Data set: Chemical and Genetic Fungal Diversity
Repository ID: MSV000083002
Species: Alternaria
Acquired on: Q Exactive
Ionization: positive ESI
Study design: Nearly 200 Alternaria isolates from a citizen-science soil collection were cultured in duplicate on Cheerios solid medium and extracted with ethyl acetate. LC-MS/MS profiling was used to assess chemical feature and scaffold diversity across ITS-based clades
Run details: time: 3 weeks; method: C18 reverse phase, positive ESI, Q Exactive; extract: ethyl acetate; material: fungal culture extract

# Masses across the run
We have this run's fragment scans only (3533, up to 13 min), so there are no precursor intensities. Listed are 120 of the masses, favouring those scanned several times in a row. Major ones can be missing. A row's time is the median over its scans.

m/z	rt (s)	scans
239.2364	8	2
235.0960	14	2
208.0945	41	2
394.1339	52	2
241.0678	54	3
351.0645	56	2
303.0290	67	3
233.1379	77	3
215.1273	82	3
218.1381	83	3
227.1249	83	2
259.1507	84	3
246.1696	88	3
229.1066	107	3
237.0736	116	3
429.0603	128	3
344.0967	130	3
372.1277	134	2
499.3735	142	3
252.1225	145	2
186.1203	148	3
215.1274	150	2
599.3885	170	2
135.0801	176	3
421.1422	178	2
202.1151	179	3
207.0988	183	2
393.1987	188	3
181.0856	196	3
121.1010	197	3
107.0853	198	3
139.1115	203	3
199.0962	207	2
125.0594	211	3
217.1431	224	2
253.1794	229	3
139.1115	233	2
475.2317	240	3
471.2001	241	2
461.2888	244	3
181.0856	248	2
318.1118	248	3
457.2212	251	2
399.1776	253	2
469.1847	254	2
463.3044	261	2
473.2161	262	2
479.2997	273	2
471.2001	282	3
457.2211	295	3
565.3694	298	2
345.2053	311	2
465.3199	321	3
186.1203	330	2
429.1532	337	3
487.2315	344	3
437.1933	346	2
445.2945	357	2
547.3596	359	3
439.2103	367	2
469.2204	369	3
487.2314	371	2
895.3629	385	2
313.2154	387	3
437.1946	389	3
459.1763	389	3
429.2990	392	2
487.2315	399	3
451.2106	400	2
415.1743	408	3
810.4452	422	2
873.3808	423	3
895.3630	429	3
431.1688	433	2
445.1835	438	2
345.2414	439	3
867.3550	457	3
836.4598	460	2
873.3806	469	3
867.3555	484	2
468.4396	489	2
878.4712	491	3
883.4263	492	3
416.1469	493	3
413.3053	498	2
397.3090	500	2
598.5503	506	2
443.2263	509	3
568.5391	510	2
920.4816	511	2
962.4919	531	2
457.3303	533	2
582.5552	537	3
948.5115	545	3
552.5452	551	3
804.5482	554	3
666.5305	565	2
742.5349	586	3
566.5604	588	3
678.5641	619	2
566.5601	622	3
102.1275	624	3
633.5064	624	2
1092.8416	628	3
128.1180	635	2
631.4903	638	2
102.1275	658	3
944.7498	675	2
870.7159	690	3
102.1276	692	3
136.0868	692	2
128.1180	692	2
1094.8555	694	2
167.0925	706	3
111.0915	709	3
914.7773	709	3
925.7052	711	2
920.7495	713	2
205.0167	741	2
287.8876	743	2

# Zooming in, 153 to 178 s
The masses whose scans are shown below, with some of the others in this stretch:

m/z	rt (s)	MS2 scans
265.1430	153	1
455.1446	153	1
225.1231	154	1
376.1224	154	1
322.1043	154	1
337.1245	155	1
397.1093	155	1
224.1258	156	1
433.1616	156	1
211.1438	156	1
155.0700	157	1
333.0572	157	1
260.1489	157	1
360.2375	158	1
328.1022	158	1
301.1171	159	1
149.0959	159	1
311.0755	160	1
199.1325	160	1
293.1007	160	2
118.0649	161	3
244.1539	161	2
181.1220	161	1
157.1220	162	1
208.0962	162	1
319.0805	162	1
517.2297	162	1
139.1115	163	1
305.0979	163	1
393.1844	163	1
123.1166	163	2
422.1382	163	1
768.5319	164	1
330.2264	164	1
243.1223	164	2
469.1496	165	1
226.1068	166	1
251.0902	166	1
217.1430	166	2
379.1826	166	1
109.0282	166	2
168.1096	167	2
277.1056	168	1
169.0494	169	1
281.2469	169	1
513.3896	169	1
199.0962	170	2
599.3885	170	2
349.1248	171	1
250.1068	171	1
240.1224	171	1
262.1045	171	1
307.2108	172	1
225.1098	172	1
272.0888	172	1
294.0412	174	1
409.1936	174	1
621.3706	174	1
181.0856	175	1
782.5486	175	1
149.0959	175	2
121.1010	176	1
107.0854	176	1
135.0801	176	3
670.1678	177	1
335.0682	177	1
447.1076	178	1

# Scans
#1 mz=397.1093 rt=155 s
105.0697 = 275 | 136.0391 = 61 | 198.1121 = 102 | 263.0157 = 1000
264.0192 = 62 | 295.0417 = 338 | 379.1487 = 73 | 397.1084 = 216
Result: Ion formula probably C16H22NaO10+.
Peak assignments:
  397.1084 C16H22NaO10+ (precursor)
  295.0417 C11H12NaO8+
  263.0157 C10H8NaO7+
  105.0697 C8H9+

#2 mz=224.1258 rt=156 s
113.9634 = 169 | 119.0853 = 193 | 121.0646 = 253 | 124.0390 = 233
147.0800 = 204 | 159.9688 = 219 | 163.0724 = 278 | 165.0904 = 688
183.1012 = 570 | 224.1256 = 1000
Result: Ion formula probably C10H19NNaO3+. Another ion of the same compound would help confirm this.
Peak assignments:
  224.1256 C10H19NNaO3+ (precursor)
  183.1012 C10H15O3+
  165.0904 C10H13O2+
  163.0724 C8H12NaO2+ (C2H7NO lost)
  147.0800 C10H11O+
  121.0646 C8H9O+
  119.0853 C9H11+

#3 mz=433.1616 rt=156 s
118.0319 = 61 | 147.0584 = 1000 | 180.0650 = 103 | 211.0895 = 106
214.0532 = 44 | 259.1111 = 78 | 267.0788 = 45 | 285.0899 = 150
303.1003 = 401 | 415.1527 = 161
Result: Ion formula probably C18H29N2O8S+. Another ion of the same compound would help confirm this.
Peak assignments:
  415.1527 C18H27N2O7S+ (H2O lost)
  303.1003 C12H19N2O5S+
  285.0899 C12H17N2O4S+
  267.0788 C12H15N2O3S+
  259.1111 C11H19N2O3S+
  214.0532 C9H12NO3S+
  211.0895 C10H15N2OS+
  180.0650 C9H10NO3+
  147.0584 C5H11N2OS+
  118.0319 C4H8NOS+

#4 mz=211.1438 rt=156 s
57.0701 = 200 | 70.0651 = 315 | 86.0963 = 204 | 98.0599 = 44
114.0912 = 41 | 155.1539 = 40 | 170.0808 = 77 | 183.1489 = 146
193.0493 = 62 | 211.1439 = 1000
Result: [M+H]+ of C11H18N2O2; a weak lead is Cyclo(proline-leucine), CC(C)CC1NC(=O)C2CCCN2C1=O or something close to it.
Peak assignments:
  211.1439 C11H19N2O2+ (precursor)
  183.1489 C10H19N2O+ (CO lost)
  155.1539 C9H19N2+ (C2O2 lost)
  114.0912 C6H12NO+ (C5H7NO lost)
  98.0599 C5H8NO+
  86.0963 C5H12N+
  70.0651 C4H8N+
  57.0701 C4H9+

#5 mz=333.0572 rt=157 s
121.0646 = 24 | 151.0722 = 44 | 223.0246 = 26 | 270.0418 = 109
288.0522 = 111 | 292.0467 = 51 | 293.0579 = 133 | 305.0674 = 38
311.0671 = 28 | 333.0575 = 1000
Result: Ion formula probably C14H14NaO8+. Another ion of the same compound would help confirm this.

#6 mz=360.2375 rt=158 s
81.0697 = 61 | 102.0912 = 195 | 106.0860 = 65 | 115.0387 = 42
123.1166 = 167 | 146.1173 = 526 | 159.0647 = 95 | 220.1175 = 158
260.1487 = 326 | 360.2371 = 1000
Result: Ion C18H34NO6+, likely [M+H]+ of C18H33NO6; structure open.
Possible structures for C18H33NO6 [M+H]+ (probability):
  COC(=O)CCC(=O)OCCOCCN1C(C)(C)CC(O)CC1(C)C (in silico) 0.13
  COC(=O)CCC(=O)OC1CC(C)(C)N(OCC(C)(C)O)C(C)(C)C1 0.07
  other 0.80
Peak assignments:
  360.2371 C18H34NO6+ (precursor)
  260.1487 C12H22NO5+
  220.1175 C9H18NO5+
  159.0647 C7H11O4+
  146.1173 C7H16NO2+
  123.1166 C9H15+
  115.0387 C5H7O3+
  106.0860 C4H12NO2+
  102.0912 C5H12NO+
  81.0697 C6H9+

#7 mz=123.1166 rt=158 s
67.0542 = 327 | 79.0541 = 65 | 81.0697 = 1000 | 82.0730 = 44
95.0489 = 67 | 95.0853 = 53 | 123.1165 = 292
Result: Ion formula C9H15+; adduct and structure open.
Peak assignments:
  123.1165 C9H15+ (precursor)
  95.0853 C7H11+ (C2H4 lost)
  81.0697 C6H9+ (C3H6 lost)
  79.0541 C6H7+ (C3H8 lost)
  67.0542 C5H7+ (C4H8 lost)

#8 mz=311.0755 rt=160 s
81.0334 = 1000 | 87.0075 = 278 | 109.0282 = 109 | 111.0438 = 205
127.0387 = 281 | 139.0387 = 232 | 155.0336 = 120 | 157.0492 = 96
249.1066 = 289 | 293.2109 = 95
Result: Ion C14H15O8+, likely [M+H]+ of C14H14O8; structure open.
Peak assignments:
  157.0492 C7H9O4+
  155.0336 C7H7O4+
  139.0387 C7H7O3+
  127.0387 C6H7O3+
  111.0438 C6H7O2+
  109.0282 C6H5O2+
  87.0075 C3H3O3+
  81.0334 C5H5O+

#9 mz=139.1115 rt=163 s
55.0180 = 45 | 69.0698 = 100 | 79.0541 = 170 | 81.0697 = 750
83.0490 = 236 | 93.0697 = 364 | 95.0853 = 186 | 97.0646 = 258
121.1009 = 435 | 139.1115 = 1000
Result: Ion formula C9H15O+; adduct and structure open.
Peak assignments:
  139.1115 C9H15O+ (precursor)
  97.0646 C6H9O+ (C3H6 lost)
  95.0853 C7H11+ (C2H4O lost)
  93.0697 C7H9+ (C2H6O lost)
  83.0490 C5H7O+ (C4H8 lost)
  81.0697 C6H9+ (C3H6O lost)
  79.0541 C6H7+ (C3H8O lost)
  69.0698 C5H9+ (C4H6O lost)
  55.0180 C3H3O+ (C6H12 lost)

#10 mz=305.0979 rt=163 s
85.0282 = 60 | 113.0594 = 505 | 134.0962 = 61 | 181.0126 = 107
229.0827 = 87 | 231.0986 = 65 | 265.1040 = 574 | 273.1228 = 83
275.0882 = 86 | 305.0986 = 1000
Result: Ion formula probably C14H18NaO6+. A better scan would help confirm this.
Peak assignments:
  305.0986 C14H18NaO6+ (precursor)
  275.0882 C13H16NaO5+ (CH2O lost)
  231.0986 C12H16NaO3+ (C2H2O3 lost)
  229.0827 C12H14NaO3+ (C2H4O3 lost)
  181.0126 C8H5O5+
  113.0594 C6H9O2+
  85.0282 C4H5O2+

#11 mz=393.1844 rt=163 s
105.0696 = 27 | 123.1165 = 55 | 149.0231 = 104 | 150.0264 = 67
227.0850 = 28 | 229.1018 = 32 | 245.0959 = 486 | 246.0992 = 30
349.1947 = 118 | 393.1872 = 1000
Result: Precursor loses CO2 to 349.1947. Low-mass fragments fit 123.1165 C9H15+, 105.0696 C8H9+. Ranked ion formulas (unconfirmed): C25H26FO3+, score 0.18; C20H29N2O4S+, score 0.11.

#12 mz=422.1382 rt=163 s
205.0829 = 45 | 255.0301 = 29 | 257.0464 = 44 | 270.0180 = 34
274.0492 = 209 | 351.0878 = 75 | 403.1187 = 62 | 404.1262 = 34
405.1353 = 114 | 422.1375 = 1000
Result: Likely iron adduct ion: FeC17H33NO5Cl+.

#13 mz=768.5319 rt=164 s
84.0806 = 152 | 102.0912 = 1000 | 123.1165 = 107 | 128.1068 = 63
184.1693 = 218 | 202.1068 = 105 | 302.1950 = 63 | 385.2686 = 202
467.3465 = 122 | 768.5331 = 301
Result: Low-mass fragments fit 128.1068 C7H14NO+, 123.1165 C9H15+, 102.0912 C5H12NO+, 84.0806 C5H10N+.

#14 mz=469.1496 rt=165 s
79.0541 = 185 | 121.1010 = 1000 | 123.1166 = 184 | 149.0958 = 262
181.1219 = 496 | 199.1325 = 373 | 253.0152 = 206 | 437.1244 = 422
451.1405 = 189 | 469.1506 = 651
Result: Precursor loses CH4O to 437.1244. Low-mass fragments fit 149.0958 C10H13O+, 123.1166 C9H15+, 79.0541 C6H7+. Ranked ion formulas (unconfirmed): C26H21N4O5+, score 0.49.

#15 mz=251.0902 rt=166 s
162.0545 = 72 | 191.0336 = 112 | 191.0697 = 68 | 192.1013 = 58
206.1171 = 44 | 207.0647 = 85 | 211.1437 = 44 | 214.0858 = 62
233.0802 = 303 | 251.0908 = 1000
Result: Ion formula probably C13H15O5+.
Possible structures for C13H14O5 [M+H]+ (probability):
  Citrinin, CC1=C2C(=COC(C)C2C)C(=O)C(C(=O)O)=C1O 0.15
  other 0.85
Peak assignments:
  251.0908 C13H15O5+ (precursor)
  233.0802 C13H13O4+ (H2O lost)
  207.0647 C11H11O4+ (C2H4O lost)
  191.0697 C11H11O3+ (C2H4O2 lost)
  191.0336 C10H7O4+ (C3H8O lost)

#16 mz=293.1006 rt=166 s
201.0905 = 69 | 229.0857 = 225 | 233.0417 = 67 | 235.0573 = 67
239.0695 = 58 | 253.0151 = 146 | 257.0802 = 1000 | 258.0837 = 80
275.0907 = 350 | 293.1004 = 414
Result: [M+H]+ of C15H16O6; a weak lead is Altenuene, COc1cc(O)c2c(c1)C1=CC(O)C(O)CC1(C)OC2=O or something close to it. A better scan would help confirm this.
Possible structures for C15H16O6 [M+H]+ (probability):
  Altenuene, COc1cc(O)c2c(c1)C1=CC(O)C(O)CC1(C)OC2=O 0.44
  other 0.56
Peak assignments:
  293.1004 C15H17O6+ (precursor)
  275.0907 C15H15O5+ (H2O lost)
  257.0802 C15H13O4+ (2 H2O lost)
  239.0695 C15H11O3+ (3 H2O lost)
  229.0857 C14H13O3+ (CH2O2 + H2O lost)
  201.0905 C13H13O2+ (C2H4O4 lost)

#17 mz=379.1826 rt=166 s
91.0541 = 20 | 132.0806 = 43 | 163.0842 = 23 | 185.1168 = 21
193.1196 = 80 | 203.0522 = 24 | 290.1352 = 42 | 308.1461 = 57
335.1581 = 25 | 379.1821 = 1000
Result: Ion formula probably C17H28N2NaO6+.
Peak assignments:
  379.1821 C17H28N2NaO6+ (precursor)
  335.1581 C15H24N2NaO5+ (C2H4O lost)
  308.1461 C14H23NNaO5+ (C3H5NO lost)
  290.1352 C14H21NNaO4+ (C3H7NO2 lost)
  203.0522 C6H12NaO6+
  193.1196 C10H18NaO2+
  185.1168 C10H17O3+
  163.0842 C7H12N2NaO+
  132.0806 C9H10N+
  91.0541 C7H7+

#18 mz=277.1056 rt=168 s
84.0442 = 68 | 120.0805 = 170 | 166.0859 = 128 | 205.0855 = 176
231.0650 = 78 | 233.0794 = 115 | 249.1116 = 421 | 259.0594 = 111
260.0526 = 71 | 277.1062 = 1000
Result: Precursor loses CO to 249.1116, C2H6O to 231.0650. Low-mass fragments fit 120.0805 C8H10N+, 84.0442 C4H6NO+.

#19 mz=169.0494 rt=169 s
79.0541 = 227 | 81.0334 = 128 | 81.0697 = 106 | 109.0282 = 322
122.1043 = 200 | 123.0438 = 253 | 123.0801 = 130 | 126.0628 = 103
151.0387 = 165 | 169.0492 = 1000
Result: Ion C8H9O4+, likely [M+H]+ of C8H8O4; structure open.
Possible structures for C8H8O4 [M+H]+ (probability):
  Norcantharidin, O=C1OC(=O)C2C3CCC(O3)C12 0.09
  5,7,9-trioxatricyclo[6.3.0.02,6]undec-10-en-4-one, O=C1CC2C(O1)OC1OC=CC12 0.04
  other 0.87
Peak assignments:
  169.0492 C8H9O4+ (precursor)
  151.0387 C8H7O3+ (H2O lost)
  123.0438 C7H7O2+ (CH2O2 lost)
  109.0282 C6H5O2+ (C2H4O2 lost)
  81.0697 C6H9+ (C2O4 lost)
  81.0334 C5H5O+ (C3H4O3 lost)
  79.0541 C6H7+ (C2H2O4 lost)

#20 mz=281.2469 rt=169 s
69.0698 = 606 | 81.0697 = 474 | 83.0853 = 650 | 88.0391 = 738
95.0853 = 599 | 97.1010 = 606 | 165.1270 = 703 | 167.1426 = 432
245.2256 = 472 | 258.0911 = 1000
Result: Ion formula C18H33O2+; adduct and structure open.
Peak assignments:
  245.2256 C18H29+ (2 H2O lost)
  167.1426 C11H19O+
  165.1270 C11H17O+
  97.1010 C7H13+
  95.0853 C7H11+
  83.0853 C6H11+
  81.0697 C6H9+
  69.0698 C5H9+

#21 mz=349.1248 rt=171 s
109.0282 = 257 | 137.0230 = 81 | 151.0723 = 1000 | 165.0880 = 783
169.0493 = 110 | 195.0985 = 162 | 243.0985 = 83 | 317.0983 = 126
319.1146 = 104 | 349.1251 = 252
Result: Ion C16H22NaO7+, likely [M+Na]+ of C16H22O7; structure open. A better scan would help confirm this.
Peak assignments:
  349.1251 C16H22NaO7+ (precursor)
  319.1146 C15H20NaO6+ (CH2O lost)
  317.0983 C15H18NaO6+ (CH4O lost)
  243.0985 C13H16NaO3+
  195.0985 C9H16NaO3+
  169.0493 C8H9O4+
  165.0880 C8H14NaO2+
  151.0723 C7H12NaO2+
  137.0230 C7H5O3+
  109.0282 C6H5O2+

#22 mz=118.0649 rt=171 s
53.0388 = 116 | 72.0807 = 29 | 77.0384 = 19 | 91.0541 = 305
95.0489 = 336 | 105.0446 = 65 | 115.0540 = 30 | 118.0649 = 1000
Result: Ion formula C8H8N+; adduct and structure open.
Peak assignments:
  118.0649 C8H8N+ (precursor)
  91.0541 C7H7+ (HCN lost)
  77.0384 C6H5+ (C2H3N lost)
  53.0388 C4H5+ (C4H3N lost)

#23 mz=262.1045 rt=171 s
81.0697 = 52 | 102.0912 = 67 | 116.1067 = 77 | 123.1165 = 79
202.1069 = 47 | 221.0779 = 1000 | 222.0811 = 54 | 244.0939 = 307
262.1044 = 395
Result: Ion C12H17NNaO4+, likely [M+Na]+ of C12H17NO4; structure open. Another ion of the same compound would help confirm this.
Peak assignments:
  262.1044 C12H17NNaO4+ (precursor)
  244.0939 C12H15NNaO3+ (H2O lost)
  221.0779 C10H14NaO4+ (C2H3N lost)
  202.1069 C9H16NO4+ (C3HNa lost)
  123.1165 C9H15+
  116.1067 C6H14NO+
  102.0912 C5H12NO+
  81.0697 C6H9+

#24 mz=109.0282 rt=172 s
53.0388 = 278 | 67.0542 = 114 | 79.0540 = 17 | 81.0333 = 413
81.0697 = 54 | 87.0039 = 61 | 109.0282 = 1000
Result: [M+H-H2O]+ of C6H6O3; a weak lead is 5-Hydroxymethyl-2-furancarboxaldehyde, O=Cc1ccc(CO)o1 or something close to it.
Possible structures (probability):
  5-Hydroxymethyl-2-furancarboxaldehyde, O=Cc1ccc(CO)o1 as [M+H-H2O]+ 0.27
  1,4-benzoquinone, O=C1C=CC(=O)C=C1 as [M+H]+ 0.04
  other 0.69
Peak assignments:
  109.0282 C6H5O2+ (precursor)
  81.0333 C5H5O+ (CO lost)
  53.0388 C4H5+ (C2O2 lost)

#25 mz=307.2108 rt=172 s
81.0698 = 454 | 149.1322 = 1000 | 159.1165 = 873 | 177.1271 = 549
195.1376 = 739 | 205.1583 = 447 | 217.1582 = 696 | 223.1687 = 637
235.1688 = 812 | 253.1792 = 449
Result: Ion C15H31O6+, likely [M+H]+ of C15H30O6; structure open.
Peak assignments:
  253.1792 C15H25O3+ (3 H2O lost)
  235.1688 C15H23O2+
  223.1687 C14H23O2+
  217.1582 C15H21O+
  205.1583 C14H21O+
  195.1376 C12H19O2+
  177.1271 C12H17O+
  159.1165 C12H15+
  149.1322 C11H17+
  81.0698 C6H9+

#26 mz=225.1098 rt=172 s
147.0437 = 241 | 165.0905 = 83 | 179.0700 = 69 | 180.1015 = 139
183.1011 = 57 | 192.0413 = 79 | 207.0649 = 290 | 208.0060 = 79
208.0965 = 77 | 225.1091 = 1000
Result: Ion formula probably C10H18NaO4+. Another ion of the same compound would help confirm this.

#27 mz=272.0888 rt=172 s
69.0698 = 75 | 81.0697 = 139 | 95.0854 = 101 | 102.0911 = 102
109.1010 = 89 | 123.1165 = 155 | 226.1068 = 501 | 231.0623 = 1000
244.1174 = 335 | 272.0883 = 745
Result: Ion formula probably C13H15NNaO4+. Another ion of the same compound would help confirm this.
Peak assignments:
  272.0883 C13H15NNaO4+ (precursor)
  231.0623 C11H12NaO4+ (C2H3N lost)
  109.1010 C8H13+
  102.0911 C5H12NO+
  95.0854 C7H11+
  81.0697 C6H9+
  69.0698 C5H9+

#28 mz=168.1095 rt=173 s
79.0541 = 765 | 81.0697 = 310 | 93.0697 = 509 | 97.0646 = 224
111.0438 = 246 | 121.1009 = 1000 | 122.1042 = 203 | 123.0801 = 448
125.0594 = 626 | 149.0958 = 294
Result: Ion formula C10H15O2+; adduct and structure open. The selected precursor is its M+1 isotope peak.

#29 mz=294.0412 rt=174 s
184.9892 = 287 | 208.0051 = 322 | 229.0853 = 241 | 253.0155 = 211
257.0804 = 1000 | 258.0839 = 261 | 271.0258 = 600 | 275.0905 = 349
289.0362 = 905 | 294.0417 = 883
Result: No confident match or formula.

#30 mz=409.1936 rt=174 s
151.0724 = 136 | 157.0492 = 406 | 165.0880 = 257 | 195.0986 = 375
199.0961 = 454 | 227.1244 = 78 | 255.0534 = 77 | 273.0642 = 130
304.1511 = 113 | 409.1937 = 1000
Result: Low-mass fragments fit 157.0492 C7H9O4+. Ranked ion formulas (unconfirmed): C18H30N2NaO7+, score 0.28.

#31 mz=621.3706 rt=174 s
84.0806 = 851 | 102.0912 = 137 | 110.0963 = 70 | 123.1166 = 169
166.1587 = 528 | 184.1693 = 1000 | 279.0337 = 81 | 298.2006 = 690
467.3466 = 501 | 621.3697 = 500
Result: Low-mass fragments fit 166.1587 C11H20N+, 123.1166 C9H15+, 110.0963 C7H12N+, 102.0912 C5H12NO+, 84.0806 C5H10N+.

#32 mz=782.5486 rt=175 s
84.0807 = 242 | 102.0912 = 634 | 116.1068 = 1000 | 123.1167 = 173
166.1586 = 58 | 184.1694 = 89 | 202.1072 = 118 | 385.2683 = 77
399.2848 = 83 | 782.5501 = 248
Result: Low-mass fragments fit 166.1586 C11H20N+, 123.1167 C9H15+, 116.1068 C6H14NO+, 102.0912 C5H12NO+, 84.0807 C5H10N+.

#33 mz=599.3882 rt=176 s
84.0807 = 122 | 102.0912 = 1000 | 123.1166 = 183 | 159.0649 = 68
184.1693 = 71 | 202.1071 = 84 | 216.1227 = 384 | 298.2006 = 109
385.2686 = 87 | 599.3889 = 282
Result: Ranked ion formulas (unconfirmed): C31H55N2O9+, score 0.60. If C31H55N2O9+: fragments: 385.2686 C20H37N2O5+, 298.2006 C16H28NO4+, 216.1227 C10H18NO4+, 202.1071 C9H16NO4+, 184.1693 C11H22NO+, 159.0649 C7H11O4+, 123.1166 C9H15+, 102.0912 C5H12NO+, 84.0807 C5H10N+.

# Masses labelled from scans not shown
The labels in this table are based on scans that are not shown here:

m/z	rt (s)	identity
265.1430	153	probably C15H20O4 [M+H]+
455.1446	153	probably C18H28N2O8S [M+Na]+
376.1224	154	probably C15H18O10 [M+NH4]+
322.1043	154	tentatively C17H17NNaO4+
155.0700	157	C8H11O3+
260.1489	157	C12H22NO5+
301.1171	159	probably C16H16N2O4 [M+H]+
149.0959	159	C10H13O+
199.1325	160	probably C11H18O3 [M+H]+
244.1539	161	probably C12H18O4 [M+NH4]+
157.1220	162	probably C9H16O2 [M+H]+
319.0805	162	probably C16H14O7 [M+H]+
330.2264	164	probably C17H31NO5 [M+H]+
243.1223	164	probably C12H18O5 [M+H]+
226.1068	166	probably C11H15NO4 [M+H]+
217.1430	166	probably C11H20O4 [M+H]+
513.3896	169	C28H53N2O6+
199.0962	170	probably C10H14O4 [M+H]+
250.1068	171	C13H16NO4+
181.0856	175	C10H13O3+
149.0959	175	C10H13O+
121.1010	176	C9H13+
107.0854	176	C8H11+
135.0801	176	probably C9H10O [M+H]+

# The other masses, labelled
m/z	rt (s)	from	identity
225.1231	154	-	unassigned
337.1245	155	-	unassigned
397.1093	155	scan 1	tentatively C16H22NaO10+
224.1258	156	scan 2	tentatively C10H19NNaO3+
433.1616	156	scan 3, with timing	probably [M+H]+ of the molecule that gives 455.1446 (C18H28N2O8S)
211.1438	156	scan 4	tentatively Cyclo(proline-leucine) or an isomer, C11H18N2O2 [M+H]+
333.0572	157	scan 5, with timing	probably [M+Na]+ of the molecule that gives 311.0755 (C14H14O8)
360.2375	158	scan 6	probably C18H33NO6 [M+H]+
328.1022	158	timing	probably [M+NH4]+ of the molecule that gives 311.0755 (C14H14O8)
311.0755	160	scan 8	probably C14H14O8 [M+H]+
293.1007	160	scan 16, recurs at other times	tentatively Altenuene or an isomer, C15H16O6 [M+H]+ (perhaps background, or a peak's tail)
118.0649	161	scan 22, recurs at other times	C8H8N+ (perhaps background, or a peak's tail)
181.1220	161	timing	probably [M+H-H2O]+ of the molecule that gives 199.1325 (C11H18O3)
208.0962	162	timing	probably [M+H-H2O]+ of the molecule that gives 226.1068 (C11H15NO4)
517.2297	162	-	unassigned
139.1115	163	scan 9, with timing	probably [M+H-H2O]+ of the molecule that gives 157.1220 (C9H16O2)
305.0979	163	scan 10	tentatively C14H18NaO6+
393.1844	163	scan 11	unassigned
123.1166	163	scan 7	C9H15+
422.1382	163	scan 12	probably an iron adduct ion
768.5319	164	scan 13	unassigned
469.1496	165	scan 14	unassigned
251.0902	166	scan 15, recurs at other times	tentatively C13H15O5+ (perhaps background, or a peak's tail)
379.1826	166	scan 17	tentatively C17H28N2NaO6+
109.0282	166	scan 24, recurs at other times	tentatively 5-Hydroxymethyl-2-furancarboxaldehyde or an isomer, C6H6O3 [M+H-H2O]+ (perhaps background, or a peak's tail)
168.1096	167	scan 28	perhaps an isotope peak of C10H15O2+
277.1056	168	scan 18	unassigned
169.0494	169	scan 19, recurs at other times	probably C8H8O4 [M+H]+ (perhaps background, or a peak's tail)
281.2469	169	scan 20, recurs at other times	C18H33O2+ (perhaps background, or a peak's tail)
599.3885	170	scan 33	unassigned
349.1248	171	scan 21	probably C16H22O7 [M+Na]+
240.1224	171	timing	probably [M+H]+ of the molecule that gives 262.1045 (C12H17NO4)
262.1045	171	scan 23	probably C12H17NO4 [M+Na]+
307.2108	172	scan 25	probably C15H30O6 [M+H]+
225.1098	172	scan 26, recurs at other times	tentatively C10H18NaO4+ (perhaps background, or a peak's tail)
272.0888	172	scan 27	tentatively C13H15NNaO4+
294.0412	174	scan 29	unassigned
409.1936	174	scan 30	unassigned
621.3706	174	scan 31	unassigned
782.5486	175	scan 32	unassigned
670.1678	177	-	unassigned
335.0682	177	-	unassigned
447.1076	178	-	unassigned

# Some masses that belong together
- At 153 s, 2 masses probably come from one molecule, C18H28N2O8S: 455.1446 [M+Na]+ and 433.1616 [M+H]+.
- At 160 s, 3 masses probably come from one molecule, C14H14O8: 311.0755 [M+H]+, 333.0572 [M+Na]+ and 328.1022 [M+NH4]+.
- At 160 s, 2 masses probably come from one molecule, C11H18O3: 199.1325 [M+H]+ and 181.1220 [M+H-H2O]+.
- At 162 s, 2 masses probably come from one molecule, C9H16O2: 157.1220 [M+H]+ and 139.1115 [M+H-H2O]+.
- At 166 s, 2 masses probably come from one molecule, C11H15NO4: 226.1068 [M+H]+ and 208.0962 [M+H-H2O]+.
- At 171 s, 2 masses probably come from one molecule, C12H17NO4: 262.1045 [M+Na]+ and 240.1224 [M+H]+.